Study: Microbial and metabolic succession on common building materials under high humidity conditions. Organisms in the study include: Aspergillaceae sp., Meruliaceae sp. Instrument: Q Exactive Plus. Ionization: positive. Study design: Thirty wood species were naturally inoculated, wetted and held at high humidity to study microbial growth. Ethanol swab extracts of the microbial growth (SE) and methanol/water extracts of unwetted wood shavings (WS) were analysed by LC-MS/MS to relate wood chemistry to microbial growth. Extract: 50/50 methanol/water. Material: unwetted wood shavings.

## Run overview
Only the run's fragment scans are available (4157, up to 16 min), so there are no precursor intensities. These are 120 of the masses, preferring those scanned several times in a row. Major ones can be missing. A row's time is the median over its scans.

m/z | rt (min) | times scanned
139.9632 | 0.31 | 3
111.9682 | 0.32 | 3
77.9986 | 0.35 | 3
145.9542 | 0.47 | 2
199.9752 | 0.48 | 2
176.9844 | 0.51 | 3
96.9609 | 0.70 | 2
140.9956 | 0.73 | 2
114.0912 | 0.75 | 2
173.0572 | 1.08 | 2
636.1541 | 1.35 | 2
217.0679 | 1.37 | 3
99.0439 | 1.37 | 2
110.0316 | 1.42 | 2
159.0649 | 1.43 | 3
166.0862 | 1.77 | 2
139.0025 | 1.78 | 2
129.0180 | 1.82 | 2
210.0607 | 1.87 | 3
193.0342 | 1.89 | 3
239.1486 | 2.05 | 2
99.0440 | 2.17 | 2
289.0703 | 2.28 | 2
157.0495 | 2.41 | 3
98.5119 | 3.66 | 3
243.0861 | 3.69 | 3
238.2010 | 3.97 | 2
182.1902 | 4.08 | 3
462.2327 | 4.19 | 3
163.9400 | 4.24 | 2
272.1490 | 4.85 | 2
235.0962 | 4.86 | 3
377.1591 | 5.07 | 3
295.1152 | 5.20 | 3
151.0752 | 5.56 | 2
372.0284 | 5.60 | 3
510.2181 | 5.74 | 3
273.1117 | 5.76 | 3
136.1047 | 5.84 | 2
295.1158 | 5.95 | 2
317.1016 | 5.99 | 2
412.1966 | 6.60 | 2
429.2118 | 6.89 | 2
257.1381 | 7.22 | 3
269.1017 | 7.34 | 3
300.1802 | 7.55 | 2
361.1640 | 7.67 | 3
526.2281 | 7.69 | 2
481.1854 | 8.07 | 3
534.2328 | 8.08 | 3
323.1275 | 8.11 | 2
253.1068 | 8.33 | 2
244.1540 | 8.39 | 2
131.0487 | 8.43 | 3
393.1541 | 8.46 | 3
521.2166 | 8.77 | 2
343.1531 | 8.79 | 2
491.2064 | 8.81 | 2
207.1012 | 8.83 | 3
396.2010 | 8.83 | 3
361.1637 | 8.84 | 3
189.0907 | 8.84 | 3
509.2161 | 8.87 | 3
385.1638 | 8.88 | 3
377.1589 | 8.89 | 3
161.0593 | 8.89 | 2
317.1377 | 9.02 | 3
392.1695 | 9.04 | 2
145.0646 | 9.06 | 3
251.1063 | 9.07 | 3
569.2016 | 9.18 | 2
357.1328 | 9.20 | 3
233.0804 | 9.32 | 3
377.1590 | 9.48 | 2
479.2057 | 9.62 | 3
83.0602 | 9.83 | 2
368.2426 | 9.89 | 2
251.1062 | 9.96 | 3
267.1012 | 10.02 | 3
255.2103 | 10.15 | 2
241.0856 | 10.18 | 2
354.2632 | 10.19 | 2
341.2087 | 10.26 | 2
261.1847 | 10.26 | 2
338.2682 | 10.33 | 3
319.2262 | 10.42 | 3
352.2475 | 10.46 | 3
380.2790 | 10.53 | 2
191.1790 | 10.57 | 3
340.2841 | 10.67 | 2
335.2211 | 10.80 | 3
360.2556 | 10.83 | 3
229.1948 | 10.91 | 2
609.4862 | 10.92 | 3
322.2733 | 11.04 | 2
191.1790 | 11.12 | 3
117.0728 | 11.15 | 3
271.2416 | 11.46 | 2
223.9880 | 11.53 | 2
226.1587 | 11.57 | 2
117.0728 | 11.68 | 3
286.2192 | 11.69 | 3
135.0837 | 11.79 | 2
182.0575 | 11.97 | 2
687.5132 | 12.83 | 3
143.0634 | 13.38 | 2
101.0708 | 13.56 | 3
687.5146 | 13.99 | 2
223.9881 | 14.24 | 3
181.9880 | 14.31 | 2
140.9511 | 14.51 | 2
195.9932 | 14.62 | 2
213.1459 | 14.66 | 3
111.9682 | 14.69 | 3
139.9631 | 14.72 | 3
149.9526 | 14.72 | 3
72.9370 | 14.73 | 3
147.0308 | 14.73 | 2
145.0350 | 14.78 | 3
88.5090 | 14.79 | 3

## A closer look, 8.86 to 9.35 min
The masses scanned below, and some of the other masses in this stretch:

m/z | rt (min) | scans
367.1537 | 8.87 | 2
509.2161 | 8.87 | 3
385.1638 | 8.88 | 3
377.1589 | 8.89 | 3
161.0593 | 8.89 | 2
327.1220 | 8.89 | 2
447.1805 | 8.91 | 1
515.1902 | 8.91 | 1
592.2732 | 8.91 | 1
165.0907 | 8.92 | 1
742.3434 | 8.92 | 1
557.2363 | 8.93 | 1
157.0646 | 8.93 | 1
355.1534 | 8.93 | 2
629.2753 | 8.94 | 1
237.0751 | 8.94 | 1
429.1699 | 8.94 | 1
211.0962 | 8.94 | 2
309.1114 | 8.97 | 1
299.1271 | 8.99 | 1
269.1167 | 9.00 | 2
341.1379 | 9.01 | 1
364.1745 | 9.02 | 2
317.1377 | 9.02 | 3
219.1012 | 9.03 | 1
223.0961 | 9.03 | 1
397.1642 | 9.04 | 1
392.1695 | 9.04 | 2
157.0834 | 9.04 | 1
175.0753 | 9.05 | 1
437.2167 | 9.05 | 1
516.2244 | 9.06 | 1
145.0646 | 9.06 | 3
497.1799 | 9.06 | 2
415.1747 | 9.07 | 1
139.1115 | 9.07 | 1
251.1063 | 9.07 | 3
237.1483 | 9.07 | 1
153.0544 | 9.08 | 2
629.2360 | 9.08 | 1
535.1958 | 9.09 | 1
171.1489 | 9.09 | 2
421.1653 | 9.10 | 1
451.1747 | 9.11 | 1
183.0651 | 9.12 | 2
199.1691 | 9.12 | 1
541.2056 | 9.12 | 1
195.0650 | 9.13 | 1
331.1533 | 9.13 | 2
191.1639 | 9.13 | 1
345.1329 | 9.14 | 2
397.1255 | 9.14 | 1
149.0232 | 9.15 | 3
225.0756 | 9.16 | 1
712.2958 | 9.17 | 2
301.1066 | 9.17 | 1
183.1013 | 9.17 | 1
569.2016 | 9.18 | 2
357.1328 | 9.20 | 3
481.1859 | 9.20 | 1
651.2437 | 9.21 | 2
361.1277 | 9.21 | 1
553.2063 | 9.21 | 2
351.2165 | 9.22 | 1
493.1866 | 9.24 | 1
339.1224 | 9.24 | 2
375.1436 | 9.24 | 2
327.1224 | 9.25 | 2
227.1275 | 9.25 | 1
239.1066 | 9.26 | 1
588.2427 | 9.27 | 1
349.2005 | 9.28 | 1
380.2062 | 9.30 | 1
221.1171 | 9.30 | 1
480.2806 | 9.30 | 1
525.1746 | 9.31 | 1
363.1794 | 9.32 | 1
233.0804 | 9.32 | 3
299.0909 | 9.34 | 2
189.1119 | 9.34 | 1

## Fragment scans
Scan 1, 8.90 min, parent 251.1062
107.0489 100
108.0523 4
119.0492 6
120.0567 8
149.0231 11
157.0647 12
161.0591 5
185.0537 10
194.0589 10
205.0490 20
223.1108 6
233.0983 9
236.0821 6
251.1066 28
Ion formula C17H15O2+; adduct and structure open. Confidence 0.99.
Peak formulas, by exact mass: m/z 251.1066 C17H15O2+ precursor; m/z 223.1108 C16H15O+; m/z 161.0591 C10H9O2+; m/z 157.0647 C11H9O+; m/z 119.0492 C8H7O+; m/z 107.0489 C7H7O+

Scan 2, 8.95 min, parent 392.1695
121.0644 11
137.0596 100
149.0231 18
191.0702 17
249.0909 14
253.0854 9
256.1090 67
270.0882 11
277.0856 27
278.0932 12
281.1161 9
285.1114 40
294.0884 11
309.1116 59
C20H26NO7+; most likely C20H22O7 as [M+NH4]+. No structure assigned. Confidence 0.93.
Peak formulas, by exact mass: m/z 309.1116 C19H17O4+; m/z 294.0884 C18H14O4+•; m/z 285.1114 C17H17O4+; m/z 281.1161 C18H17O3+; m/z 278.0932 C18H14O3+•; m/z 277.0856 C18H13O3+; m/z 270.0882 C16H14O4+•; m/z 256.1090 C16H16O3+•; m/z 249.0909 C17H13O2+; m/z 191.0702 C11H11O3+; m/z 149.0231 C8H5O3+; m/z 137.0596 C8H9O2+; m/z 121.0644 C8H9O+

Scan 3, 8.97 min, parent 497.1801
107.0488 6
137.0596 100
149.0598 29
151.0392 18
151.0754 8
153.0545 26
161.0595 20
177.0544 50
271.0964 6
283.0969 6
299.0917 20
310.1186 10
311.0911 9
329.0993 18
Ion formula C27H29O9+; adduct and structure open. Confidence 0.94.
Peak formulas, by exact mass: m/z 311.0911 C18H15O5+; m/z 299.0917 C17H15O5+; m/z 283.0969 C17H15O4+; m/z 271.0964 C16H15O4+; m/z 177.0544 C10H9O3+; m/z 161.0595 C10H9O2+; m/z 153.0545 C8H9O3+; m/z 151.0754 C9H11O2+; m/z 151.0392 C8H7O3+; m/z 149.0598 C9H9O2+; m/z 137.0596 C8H9O2+; m/z 107.0488 C7H7O+

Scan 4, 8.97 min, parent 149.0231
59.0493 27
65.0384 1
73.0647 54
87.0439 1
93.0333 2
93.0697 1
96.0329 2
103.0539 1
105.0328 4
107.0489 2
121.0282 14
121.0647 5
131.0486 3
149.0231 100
Ion formula C8H5O3+; adduct and structure open. This scan alone may not settle the call.

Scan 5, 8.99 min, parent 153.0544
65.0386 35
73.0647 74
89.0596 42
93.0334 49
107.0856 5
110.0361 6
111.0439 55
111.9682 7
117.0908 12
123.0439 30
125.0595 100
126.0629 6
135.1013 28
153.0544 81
Ion formula C8H9O3+; adduct and structure open. Possibly formed in the source. Confidence 1.00.
Peak formulas, by exact mass: m/z 153.0544 C8H9O3+ precursor; m/z 125.0595 C7H9O2+; m/z 123.0439 C7H7O2+; m/z 111.0439 C6H7O2+; m/z 93.0334 C6H5O+; m/z 65.0386 C5H5+

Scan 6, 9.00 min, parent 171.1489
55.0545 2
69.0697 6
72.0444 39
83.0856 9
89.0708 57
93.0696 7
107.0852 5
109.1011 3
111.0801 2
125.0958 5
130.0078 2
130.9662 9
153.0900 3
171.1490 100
[M+H]+ of C9H18N2O; a weak lead is 3-Cyclohexyl-1,1-dimethylurea, CN(C)C(=O)NC1CCCCC1 or something close to it. Confidence 0.55.
Chance of each structure for C9H18N2O [M+H]+: 3-Cyclohexyl-1,1-dimethylurea, CN(C)C(=O)NC1CCCCC1 0.32; something else 0.68
Peak formulas, by exact mass: m/z 171.1490 C9H19N2O+ precursor; m/z 125.0958 C8H13O+; m/z 111.0801 C7H11O+; m/z 109.1011 C8H13+; m/z 107.0852 C8H11+; m/z 93.0696 C7H9+; m/z 89.0708 C3H9N2O+; m/z 83.0856 C6H11+; m/z 72.0444 C3H6NO+; m/z 69.0697 C5H9+

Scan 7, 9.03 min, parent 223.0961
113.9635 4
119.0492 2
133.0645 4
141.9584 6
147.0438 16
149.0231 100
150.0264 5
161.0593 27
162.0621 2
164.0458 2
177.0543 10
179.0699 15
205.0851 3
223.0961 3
Ion formula C12H15O4+; adduct and structure open. Confidence 1.00.
Peak formulas, by exact mass: m/z 223.0961 C12H15O4+ precursor; m/z 179.0699 C10H11O3+; m/z 177.0543 C10H9O3+; m/z 161.0593 C10H9O2+; m/z 149.0231 C8H5O3+; m/z 147.0438 C9H7O2+; m/z 133.0645 C9H9O+

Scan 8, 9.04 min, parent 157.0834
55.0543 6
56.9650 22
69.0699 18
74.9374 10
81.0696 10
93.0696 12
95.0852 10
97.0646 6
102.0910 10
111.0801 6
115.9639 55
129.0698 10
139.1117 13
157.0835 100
Ion formula probably C6H14NaO3+. This scan alone may not settle the call.

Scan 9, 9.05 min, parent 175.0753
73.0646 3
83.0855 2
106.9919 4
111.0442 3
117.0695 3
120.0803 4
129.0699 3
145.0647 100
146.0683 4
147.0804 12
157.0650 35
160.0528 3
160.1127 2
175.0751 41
Ion formula C11H11O2+; adduct and structure open. Confidence 1.00.
Peak formulas, by exact mass: m/z 175.0751 C11H11O2+ precursor; m/z 157.0650 C11H9O+; m/z 147.0804 C10H11O+; m/z 145.0647 C10H9O+

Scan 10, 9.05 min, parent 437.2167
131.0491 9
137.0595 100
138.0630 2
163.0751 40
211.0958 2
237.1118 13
C23H33O8+; most likely C23H32O8 as [M+H]+. No structure assigned. Confidence 0.95.
Chance of each structure for C23H32O8 [M+H]+: CCC(OC(CO)Cc1ccc(O)c(OC)c1)C(OC)c1cc(OC)c(O)c(OC)c1 0.21; something else 0.79
Peak formulas, by exact mass: m/z 237.1118 C13H17O4+; m/z 163.0751 C10H11O2+; m/z 137.0595 C8H9O2+; m/z 131.0491 C9H7O+

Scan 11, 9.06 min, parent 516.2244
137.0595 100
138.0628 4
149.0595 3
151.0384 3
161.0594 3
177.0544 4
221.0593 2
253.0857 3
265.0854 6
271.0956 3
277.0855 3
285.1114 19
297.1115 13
C27H34NO9+; most likely C27H30O9 as [M+NH4]+. No structure assigned. Confidence 0.94.
Chance of each structure for C27H30O9 [M+NH4]+: COc1cc(C(CO)C(O)c2cc(OC)c3c(c2)C(CO)C(c2ccc(O)c(OC)c2)O3)ccc1O 0.45; something else 0.55
Peak formulas, by exact mass: m/z 297.1115 C18H17O4+; m/z 285.1114 C17H17O4+; m/z 265.0854 C17H13O3+; m/z 137.0595 C8H9O2+

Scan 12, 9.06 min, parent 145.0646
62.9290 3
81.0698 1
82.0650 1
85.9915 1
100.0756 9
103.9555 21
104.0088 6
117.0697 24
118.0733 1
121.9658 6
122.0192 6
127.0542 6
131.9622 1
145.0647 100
Ion formula C10H9O+; adduct and structure open. Possibly formed in the source.

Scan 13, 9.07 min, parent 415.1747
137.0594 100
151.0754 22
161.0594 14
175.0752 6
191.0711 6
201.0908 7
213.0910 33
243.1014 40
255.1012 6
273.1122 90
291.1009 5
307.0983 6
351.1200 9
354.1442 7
C23H27O7+; most likely C23H26O7 as [M+H]+. No structure assigned. Confidence 0.85.
Peak formulas, by exact mass: m/z 273.1122 C16H17O4+; m/z 255.1012 C16H15O3+; m/z 243.1014 C15H15O3+; m/z 213.0910 C14H13O2+; m/z 201.0908 C13H13O2+; m/z 175.0752 C11H11O2+; m/z 161.0594 C10H9O2+; m/z 151.0754 C9H11O2+; m/z 137.0594 C8H9O2+

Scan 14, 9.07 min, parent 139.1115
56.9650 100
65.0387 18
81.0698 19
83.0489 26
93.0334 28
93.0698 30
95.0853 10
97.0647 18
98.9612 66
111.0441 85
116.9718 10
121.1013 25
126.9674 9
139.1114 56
Ion formula C9H15O+; adduct and structure open. Much of the strong signal is not assigned to this ion.

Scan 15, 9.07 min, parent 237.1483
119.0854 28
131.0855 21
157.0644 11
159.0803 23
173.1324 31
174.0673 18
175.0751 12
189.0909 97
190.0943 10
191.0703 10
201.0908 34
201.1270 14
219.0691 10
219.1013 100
C14H21O3+; most likely C14H20O3 as [M+H]+. No structure assigned. Confidence 0.98.
Peak formulas, by exact mass: m/z 201.1270 C14H17O+; m/z 189.0909 C12H13O2+; m/z 175.0751 C11H11O2+; m/z 173.1324 C13H17+; m/z 159.0803 C11H11O+; m/z 157.0644 C11H9O+; m/z 131.0855 C10H11+; m/z 119.0854 C9H11+

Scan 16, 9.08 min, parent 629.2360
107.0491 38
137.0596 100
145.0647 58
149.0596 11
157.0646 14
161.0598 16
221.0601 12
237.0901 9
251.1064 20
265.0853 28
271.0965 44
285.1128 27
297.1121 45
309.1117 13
Ion formula probably C36H37O10+. Confidence 0.53.
Peak formulas, by exact mass: m/z 309.1117 C19H17O4+; m/z 297.1121 C18H17O4+; m/z 285.1128 C17H17O4+; m/z 271.0965 C16H15O4+; m/z 265.0853 C17H13O3+; m/z 251.1064 C17H15O2+; m/z 237.0901 C16H13O2+; m/z 221.0601 C15H9O2+; m/z 161.0598 C10H9O2+; m/z 157.0646 C11H9O+; m/z 149.0596 C9H9O2+; m/z 145.0647 C10H9O+; m/z 137.0596 C8H9O2+; m/z 107.0491 C7H7O+

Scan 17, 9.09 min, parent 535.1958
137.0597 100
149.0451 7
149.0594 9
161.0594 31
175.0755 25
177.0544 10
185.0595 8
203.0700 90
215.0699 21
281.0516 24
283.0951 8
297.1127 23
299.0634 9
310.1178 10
Ion formula C30H31O9+; adduct and structure open. Confidence 0.97.
Peak formulas, by exact mass: m/z 297.1127 C18H17O4+; m/z 283.0951 C17H15O4+; m/z 215.0699 C13H11O3+; m/z 203.0700 C12H11O3+; m/z 185.0595 C12H9O2+; m/z 177.0544 C10H9O3+; m/z 175.0755 C11H11O2+; m/z 161.0594 C10H9O2+; m/z 149.0594 C9H9O2+; m/z 149.0451 C5H9O5+; m/z 137.0597 C8H9O2+

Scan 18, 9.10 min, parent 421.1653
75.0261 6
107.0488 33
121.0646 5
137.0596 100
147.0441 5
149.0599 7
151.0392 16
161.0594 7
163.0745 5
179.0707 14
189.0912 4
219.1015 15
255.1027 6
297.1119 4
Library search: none. No formula scored well. By mass alone: 121.0646 C8H9O+, 107.0488 C7H7O+.

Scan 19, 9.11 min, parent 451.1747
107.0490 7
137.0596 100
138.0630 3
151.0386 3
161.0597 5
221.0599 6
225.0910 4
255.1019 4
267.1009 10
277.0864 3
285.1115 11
C26H27O7+; most likely C26H26O7 as [M+H]+. No structure assigned. Confidence 0.86.
Chance of each structure for C26H26O7 [M+H]+: COc1cc(C2Oc3cc(OCCO)c4c(c3CC2O)CCc2cc(O)ccc2-4)ccc1O 0.31; something else 0.69
Peak formulas, by exact mass: m/z 285.1115 C17H17O4+; m/z 267.1009 C17H15O3+; m/z 255.1019 C16H15O3+; m/z 221.0599 C15H9O2+; m/z 161.0597 C10H9O2+; m/z 137.0596 C8H9O2+; m/z 107.0490 C7H7O+

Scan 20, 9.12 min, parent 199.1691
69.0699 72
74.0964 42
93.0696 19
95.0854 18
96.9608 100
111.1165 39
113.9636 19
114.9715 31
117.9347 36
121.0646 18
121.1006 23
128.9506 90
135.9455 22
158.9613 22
C12H23O2+; most likely C12H22O2 as [M+H]+. No structure assigned. Much of the strong signal is not assigned to this ion.

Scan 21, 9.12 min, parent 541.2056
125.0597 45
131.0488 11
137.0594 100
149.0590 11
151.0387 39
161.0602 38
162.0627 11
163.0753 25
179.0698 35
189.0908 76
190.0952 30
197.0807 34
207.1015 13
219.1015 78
Ion formula probably C29H33O10+. Confidence 0.84.
Peak formulas, by exact mass: m/z 219.1015 C13H15O3+; m/z 207.1015 C12H15O3+; m/z 197.0807 C10H13O4+; m/z 189.0908 C12H13O2+; m/z 179.0698 C10H11O3+; m/z 163.0753 C10H11O2+; m/z 161.0602 C10H9O2+; m/z 151.0387 C8H7O3+; m/z 149.0590 C9H9O2+; m/z 137.0594 C8H9O2+; m/z 131.0488 C9H7O+; m/z 125.0597 C7H9O2+

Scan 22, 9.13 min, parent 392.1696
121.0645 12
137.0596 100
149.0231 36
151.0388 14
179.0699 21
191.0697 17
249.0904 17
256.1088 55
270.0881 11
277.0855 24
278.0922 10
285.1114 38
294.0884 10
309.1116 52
C20H26NO7+; most likely C20H22O7 as [M+NH4]+. No structure assigned. Confidence 0.93.
Peak formulas, by exact mass: m/z 309.1116 C19H17O4+; m/z 285.1114 C17H17O4+; m/z 277.0855 C18H13O3+; m/z 270.0881 C16H14O4+•; m/z 256.1088 C16H16O3+•; m/z 249.0904 C17H13O2+; m/z 191.0697 C11H11O3+; m/z 179.0699 C10H11O3+; m/z 151.0388 C8H7O3+; m/z 149.0231 C8H5O3+; m/z 137.0596 C8H9O2+; m/z 121.0645 C8H9O+

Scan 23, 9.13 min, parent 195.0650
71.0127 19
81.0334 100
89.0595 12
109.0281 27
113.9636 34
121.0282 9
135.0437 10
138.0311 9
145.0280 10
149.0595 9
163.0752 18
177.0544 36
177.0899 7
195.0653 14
C10H11O4+; most likely C10H10O4 as [M+H]+. No structure assigned. Confidence 0.95.
Peak formulas, by exact mass: m/z 195.0653 C10H11O4+ precursor; m/z 177.0544 C10H9O3+; m/z 149.0595 C9H9O2+; m/z 145.0280 C9H5O2+; m/z 135.0437 C8H7O2+; m/z 121.0282 C7H5O2+; m/z 109.0281 C6H5O2+; m/z 81.0334 C5H5O+; m/z 71.0127 C3H3O2+

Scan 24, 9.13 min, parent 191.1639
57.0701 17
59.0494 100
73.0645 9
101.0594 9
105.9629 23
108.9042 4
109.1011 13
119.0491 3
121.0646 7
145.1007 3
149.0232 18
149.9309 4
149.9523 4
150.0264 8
C10H23O3+; most likely C10H22O3 as [M+H]+. No structure assigned. Confidence 0.91. Class: Organooxygen compounds.
Chance of each structure for C10H22O3 [M+H]+: 1-(1-butoxypropan-2-yloxy)propan-2-ol, CCCCOCC(C)OCC(C)O 0.20; 2-(2-butoxypropoxy)propan-1-ol, CCCCOC(C)COC(C)CO 0.04; something else 0.76
Peak formulas, by exact mass: m/z 109.1011 C8H13+; m/z 101.0594 C5H9O2+; m/z 73.0645 C4H9O+; m/z 59.0494 C3H7O+; m/z 57.0701 C4H9+

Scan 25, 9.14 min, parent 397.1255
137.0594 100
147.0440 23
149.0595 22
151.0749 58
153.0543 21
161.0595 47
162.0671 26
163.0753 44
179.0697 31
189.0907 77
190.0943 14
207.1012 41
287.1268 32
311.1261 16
C20H22NaO7+; most likely C20H22O7 as [M+Na]+. No structure assigned. Confidence 0.73.
Chance of each structure for C20H22O7 [M+Na]+: Nortrachelogenin, COc1cc(CC2COC(=O)C2(O)Cc2ccc(O)c(OC)c2)ccc1O 0.10; something else 0.90
Peak formulas, by exact mass: m/z 311.1261 C17H20NaO4+; m/z 287.1268 C17H19O4+; m/z 207.1012 C12H15O3+; m/z 189.0907 C12H13O2+; m/z 179.0697 C10H11O3+; m/z 163.0753 C10H11O2+; m/z 162.0671 C10H10O2+•; m/z 161.0595 C10H9O2+; m/z 153.0543 C8H9O3+; m/z 151.0749 C9H11O2+; m/z 149.0595 C9H9O2+; m/z 147.0440 C9H7O2+; m/z 137.0594 C8H9O2+

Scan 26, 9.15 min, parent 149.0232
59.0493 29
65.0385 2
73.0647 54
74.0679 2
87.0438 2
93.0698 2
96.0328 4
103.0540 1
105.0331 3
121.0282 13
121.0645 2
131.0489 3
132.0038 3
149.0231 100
Ion formula C8H5O3+; adduct and structure open. Possibly formed in the source.

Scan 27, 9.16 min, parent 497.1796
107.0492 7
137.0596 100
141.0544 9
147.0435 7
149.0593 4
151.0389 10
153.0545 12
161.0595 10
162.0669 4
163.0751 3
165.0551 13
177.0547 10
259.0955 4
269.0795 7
Ion formula C27H29O9+; adduct and structure open. Confidence 0.96.
Peak formulas, by exact mass: m/z 269.0795 C16H13O4+; m/z 259.0955 C15H15O4+; m/z 177.0547 C10H9O3+; m/z 165.0551 C9H9O3+; m/z 161.0595 C10H9O2+; m/z 153.0545 C8H9O3+; m/z 151.0389 C8H7O3+; m/z 149.0593 C9H9O2+; m/z 147.0435 C9H7O2+; m/z 141.0544 C7H9O3+; m/z 137.0596 C8H9O2+; m/z 107.0492 C7H7O+

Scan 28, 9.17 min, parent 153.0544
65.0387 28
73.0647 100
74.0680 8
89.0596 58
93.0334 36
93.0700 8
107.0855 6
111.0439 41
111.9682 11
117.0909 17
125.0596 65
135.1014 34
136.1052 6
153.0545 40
Ion formula C8H9O3+; adduct and structure open. Possibly formed in the source.

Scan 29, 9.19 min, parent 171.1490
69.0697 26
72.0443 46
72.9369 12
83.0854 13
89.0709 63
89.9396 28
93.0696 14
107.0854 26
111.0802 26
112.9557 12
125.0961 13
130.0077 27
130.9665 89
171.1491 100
Ion formula C9H19N2O+; adduct and structure open. Confidence 0.96.
Peak formulas, by exact mass: m/z 171.1491 C9H19N2O+ precursor; m/z 125.0961 C8H13O+; m/z 111.0802 C7H11O+; m/z 107.0854 C8H11+; m/z 93.0696 C7H9+; m/z 89.0709 C3H9N2O+; m/z 83.0854 C6H11+; m/z 72.0443 C3H6NO+; m/z 69.0697 C5H9+

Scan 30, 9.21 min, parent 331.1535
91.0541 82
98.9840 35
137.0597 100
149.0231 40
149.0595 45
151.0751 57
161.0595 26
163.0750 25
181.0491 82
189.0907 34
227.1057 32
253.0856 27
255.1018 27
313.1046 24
C19H23O5+; most likely C19H22O5 as [M+H]+. No structure assigned. Confidence 0.90.
Peak formulas, by exact mass: m/z 255.1018 C16H15O3+; m/z 253.0856 C16H13O3+; m/z 227.1057 C15H15O2+; m/z 189.0907 C12H13O2+; m/z 181.0491 C9H9O4+; m/z 163.0750 C10H11O2+; m/z 161.0595 C10H9O2+; m/z 151.0751 C9H11O2+; m/z 149.0595 C9H9O2+; m/z 149.0231 C8H5O3+; m/z 137.0597 C8H9O2+; m/z 91.0541 C7H7+

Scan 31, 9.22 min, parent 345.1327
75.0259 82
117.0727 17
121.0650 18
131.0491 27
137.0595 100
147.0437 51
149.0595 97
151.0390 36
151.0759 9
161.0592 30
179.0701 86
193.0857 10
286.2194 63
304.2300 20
C19H21O6+; most likely C19H20O6 as [M+H]+. No structure assigned. Confidence 0.72.
Peak formulas, by exact mass: m/z 193.0857 C11H13O3+; m/z 179.0701 C10H11O3+; m/z 161.0592 C10H9O2+; m/z 151.0759 C9H11O2+; m/z 151.0390 C8H7O3+; m/z 149.0595 C9H9O2+; m/z 147.0437 C9H7O2+; m/z 137.0595 C8H9O2+; m/z 131.0491 C9H7O+; m/z 121.0650 C8H9O+

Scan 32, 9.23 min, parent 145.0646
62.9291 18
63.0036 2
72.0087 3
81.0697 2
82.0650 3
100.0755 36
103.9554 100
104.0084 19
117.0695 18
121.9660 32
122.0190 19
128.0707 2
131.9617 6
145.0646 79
Ion formula probably C10H9O+. The call may need more than this one scan. Much of the strong signal is not assigned to this ion.

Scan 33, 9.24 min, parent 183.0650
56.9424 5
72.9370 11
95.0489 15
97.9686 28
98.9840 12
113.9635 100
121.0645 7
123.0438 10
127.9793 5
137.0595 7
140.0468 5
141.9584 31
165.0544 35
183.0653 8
C9H11O4+; most likely C9H10O4 as [M+H]+. No structure assigned. Much of the strong signal is not assigned to this ion.

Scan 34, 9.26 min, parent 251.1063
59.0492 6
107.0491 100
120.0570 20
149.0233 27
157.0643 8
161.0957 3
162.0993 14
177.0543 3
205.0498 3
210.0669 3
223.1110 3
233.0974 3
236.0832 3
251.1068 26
Ion formula C17H15O2+; adduct and structure open. Confidence 0.99.
Peak formulas, by exact mass: m/z 251.1068 C17H15O2+ precursor; m/z 157.0643 C11H9O+; m/z 120.0570 C8H8O+•; m/z 107.0491 C7H7O+; m/z 59.0492 C3H7O+

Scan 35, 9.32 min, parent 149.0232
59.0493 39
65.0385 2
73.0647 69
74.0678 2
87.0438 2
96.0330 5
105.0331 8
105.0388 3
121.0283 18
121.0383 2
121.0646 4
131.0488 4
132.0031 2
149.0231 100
Ion formula probably C8H5O3+. Possibly formed in the source.

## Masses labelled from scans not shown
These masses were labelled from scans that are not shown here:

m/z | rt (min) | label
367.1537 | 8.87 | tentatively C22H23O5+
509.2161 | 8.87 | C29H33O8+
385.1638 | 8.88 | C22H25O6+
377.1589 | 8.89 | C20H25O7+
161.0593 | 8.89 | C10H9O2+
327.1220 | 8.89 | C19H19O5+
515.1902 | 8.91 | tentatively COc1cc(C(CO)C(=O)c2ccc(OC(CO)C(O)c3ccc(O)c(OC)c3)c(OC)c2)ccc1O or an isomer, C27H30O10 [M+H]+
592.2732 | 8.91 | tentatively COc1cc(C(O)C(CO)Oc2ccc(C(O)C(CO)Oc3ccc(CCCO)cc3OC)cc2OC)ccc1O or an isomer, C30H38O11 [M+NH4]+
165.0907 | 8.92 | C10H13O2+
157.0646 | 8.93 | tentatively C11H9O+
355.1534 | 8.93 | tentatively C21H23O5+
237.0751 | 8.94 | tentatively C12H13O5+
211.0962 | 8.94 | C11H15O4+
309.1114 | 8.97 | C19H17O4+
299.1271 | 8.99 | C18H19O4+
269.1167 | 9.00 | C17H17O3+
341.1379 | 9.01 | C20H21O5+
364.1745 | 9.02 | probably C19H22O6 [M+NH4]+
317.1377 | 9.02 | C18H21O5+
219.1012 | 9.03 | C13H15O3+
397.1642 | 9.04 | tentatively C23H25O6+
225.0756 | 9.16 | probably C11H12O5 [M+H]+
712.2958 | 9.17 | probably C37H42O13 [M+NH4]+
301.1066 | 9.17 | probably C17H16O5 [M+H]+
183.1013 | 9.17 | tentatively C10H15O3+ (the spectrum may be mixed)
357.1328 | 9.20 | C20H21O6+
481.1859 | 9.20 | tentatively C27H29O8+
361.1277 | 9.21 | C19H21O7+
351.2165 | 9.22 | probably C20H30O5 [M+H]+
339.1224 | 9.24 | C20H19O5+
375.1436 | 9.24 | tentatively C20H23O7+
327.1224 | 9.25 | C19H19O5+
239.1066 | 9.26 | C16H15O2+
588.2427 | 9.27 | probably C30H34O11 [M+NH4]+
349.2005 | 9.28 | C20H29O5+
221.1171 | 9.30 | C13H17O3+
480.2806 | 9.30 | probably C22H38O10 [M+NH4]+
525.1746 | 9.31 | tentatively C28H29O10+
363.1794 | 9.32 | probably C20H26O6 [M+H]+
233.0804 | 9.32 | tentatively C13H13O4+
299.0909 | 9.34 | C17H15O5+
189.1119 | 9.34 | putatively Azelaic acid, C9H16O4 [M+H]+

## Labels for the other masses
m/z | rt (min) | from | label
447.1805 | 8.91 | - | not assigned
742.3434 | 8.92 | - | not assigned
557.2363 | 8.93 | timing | probably [M+H-H2O]+ of the molecule that gives 592.2732 (C30H38O11)
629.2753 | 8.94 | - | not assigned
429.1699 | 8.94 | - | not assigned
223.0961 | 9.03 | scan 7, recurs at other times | C12H15O4+ (perhaps background, or a peak's tail)
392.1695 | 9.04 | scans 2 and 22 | probably C20H22O7 [M+NH4]+
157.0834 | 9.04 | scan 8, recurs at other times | tentatively C6H14NaO3+ (perhaps background, or a peak's tail)
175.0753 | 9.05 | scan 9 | C11H11O2+
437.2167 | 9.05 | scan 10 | probably C23H32O8 [M+H]+
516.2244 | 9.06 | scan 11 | probably C27H30O9 [M+NH4]+
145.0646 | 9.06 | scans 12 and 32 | probably C10H9O+
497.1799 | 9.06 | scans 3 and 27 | C27H29O9+
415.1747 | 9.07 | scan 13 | probably C23H26O7 [M+H]+
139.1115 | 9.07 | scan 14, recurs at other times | probably C9H15O+ (the spectrum may be mixed) (perhaps background, or a peak's tail)
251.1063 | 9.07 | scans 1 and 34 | C17H15O2+
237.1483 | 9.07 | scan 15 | probably C14H20O3 [M+H]+
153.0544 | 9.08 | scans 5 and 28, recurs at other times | C8H9O3+ (perhaps background, or a peak's tail)
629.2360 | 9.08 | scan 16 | tentatively C36H37O10+
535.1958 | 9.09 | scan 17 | C30H31O9+
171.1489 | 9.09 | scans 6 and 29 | tentatively 3-Cyclohexyl-1,1-dimethylurea or an isomer, C9H18N2O [M+H]+
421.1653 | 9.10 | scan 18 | not assigned
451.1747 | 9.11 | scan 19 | probably C26H26O7 [M+H]+
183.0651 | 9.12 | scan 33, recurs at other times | probably C9H10O4 [M+H]+ (the spectrum may be mixed) (perhaps background, or a peak's tail)
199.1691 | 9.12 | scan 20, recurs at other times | probably C12H22O2 [M+H]+ (the spectrum may be mixed) (perhaps background, or a peak's tail)
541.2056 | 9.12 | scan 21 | tentatively C29H33O10+
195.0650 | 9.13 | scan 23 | probably C10H10O4 [M+H]+
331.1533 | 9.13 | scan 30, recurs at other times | probably C19H22O5 [M+H]+ (perhaps background, or a peak's tail)
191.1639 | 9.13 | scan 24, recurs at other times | probably C10H22O3 [M+H]+ (perhaps background, or a peak's tail)
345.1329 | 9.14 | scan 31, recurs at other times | probably C19H20O6 [M+H]+ (perhaps background, or a peak's tail)
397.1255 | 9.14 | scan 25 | probably C20H22O7 [M+Na]+
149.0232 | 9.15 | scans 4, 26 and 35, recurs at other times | probably C8H5O3+ (perhaps background, or a peak's tail)
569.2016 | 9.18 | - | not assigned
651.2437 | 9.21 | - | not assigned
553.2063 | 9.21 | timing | probably [M+H-H2O]+ of the molecule that gives 588.2427 (C30H34O11)
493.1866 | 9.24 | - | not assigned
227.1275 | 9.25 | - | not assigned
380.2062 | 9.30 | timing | probably [M+NH4]+ of the molecule that gives 363.1794 (C20H26O6)

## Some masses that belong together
- At 8.91 min, 2 masses probably come from one molecule, tentatively COc1cc(C(O)C(CO)Oc2ccc(C(O)C(CO)Oc3ccc(CCCO)cc3OC)cc2OC)ccc1O or an isomer (C30H38O11): 592.2732 [M+NH4]+ and 557.2363 [M+H-H2O]+.
- At 9.27 min, 2 masses probably come from one molecule, C30H34O11: 588.2427 [M+NH4]+ and 553.2063 [M+H-H2O]+.
- At 9.32 min, 2 masses probably come from one molecule, C20H26O6: 363.1794 [M+H]+ and 380.2062 [M+NH4]+.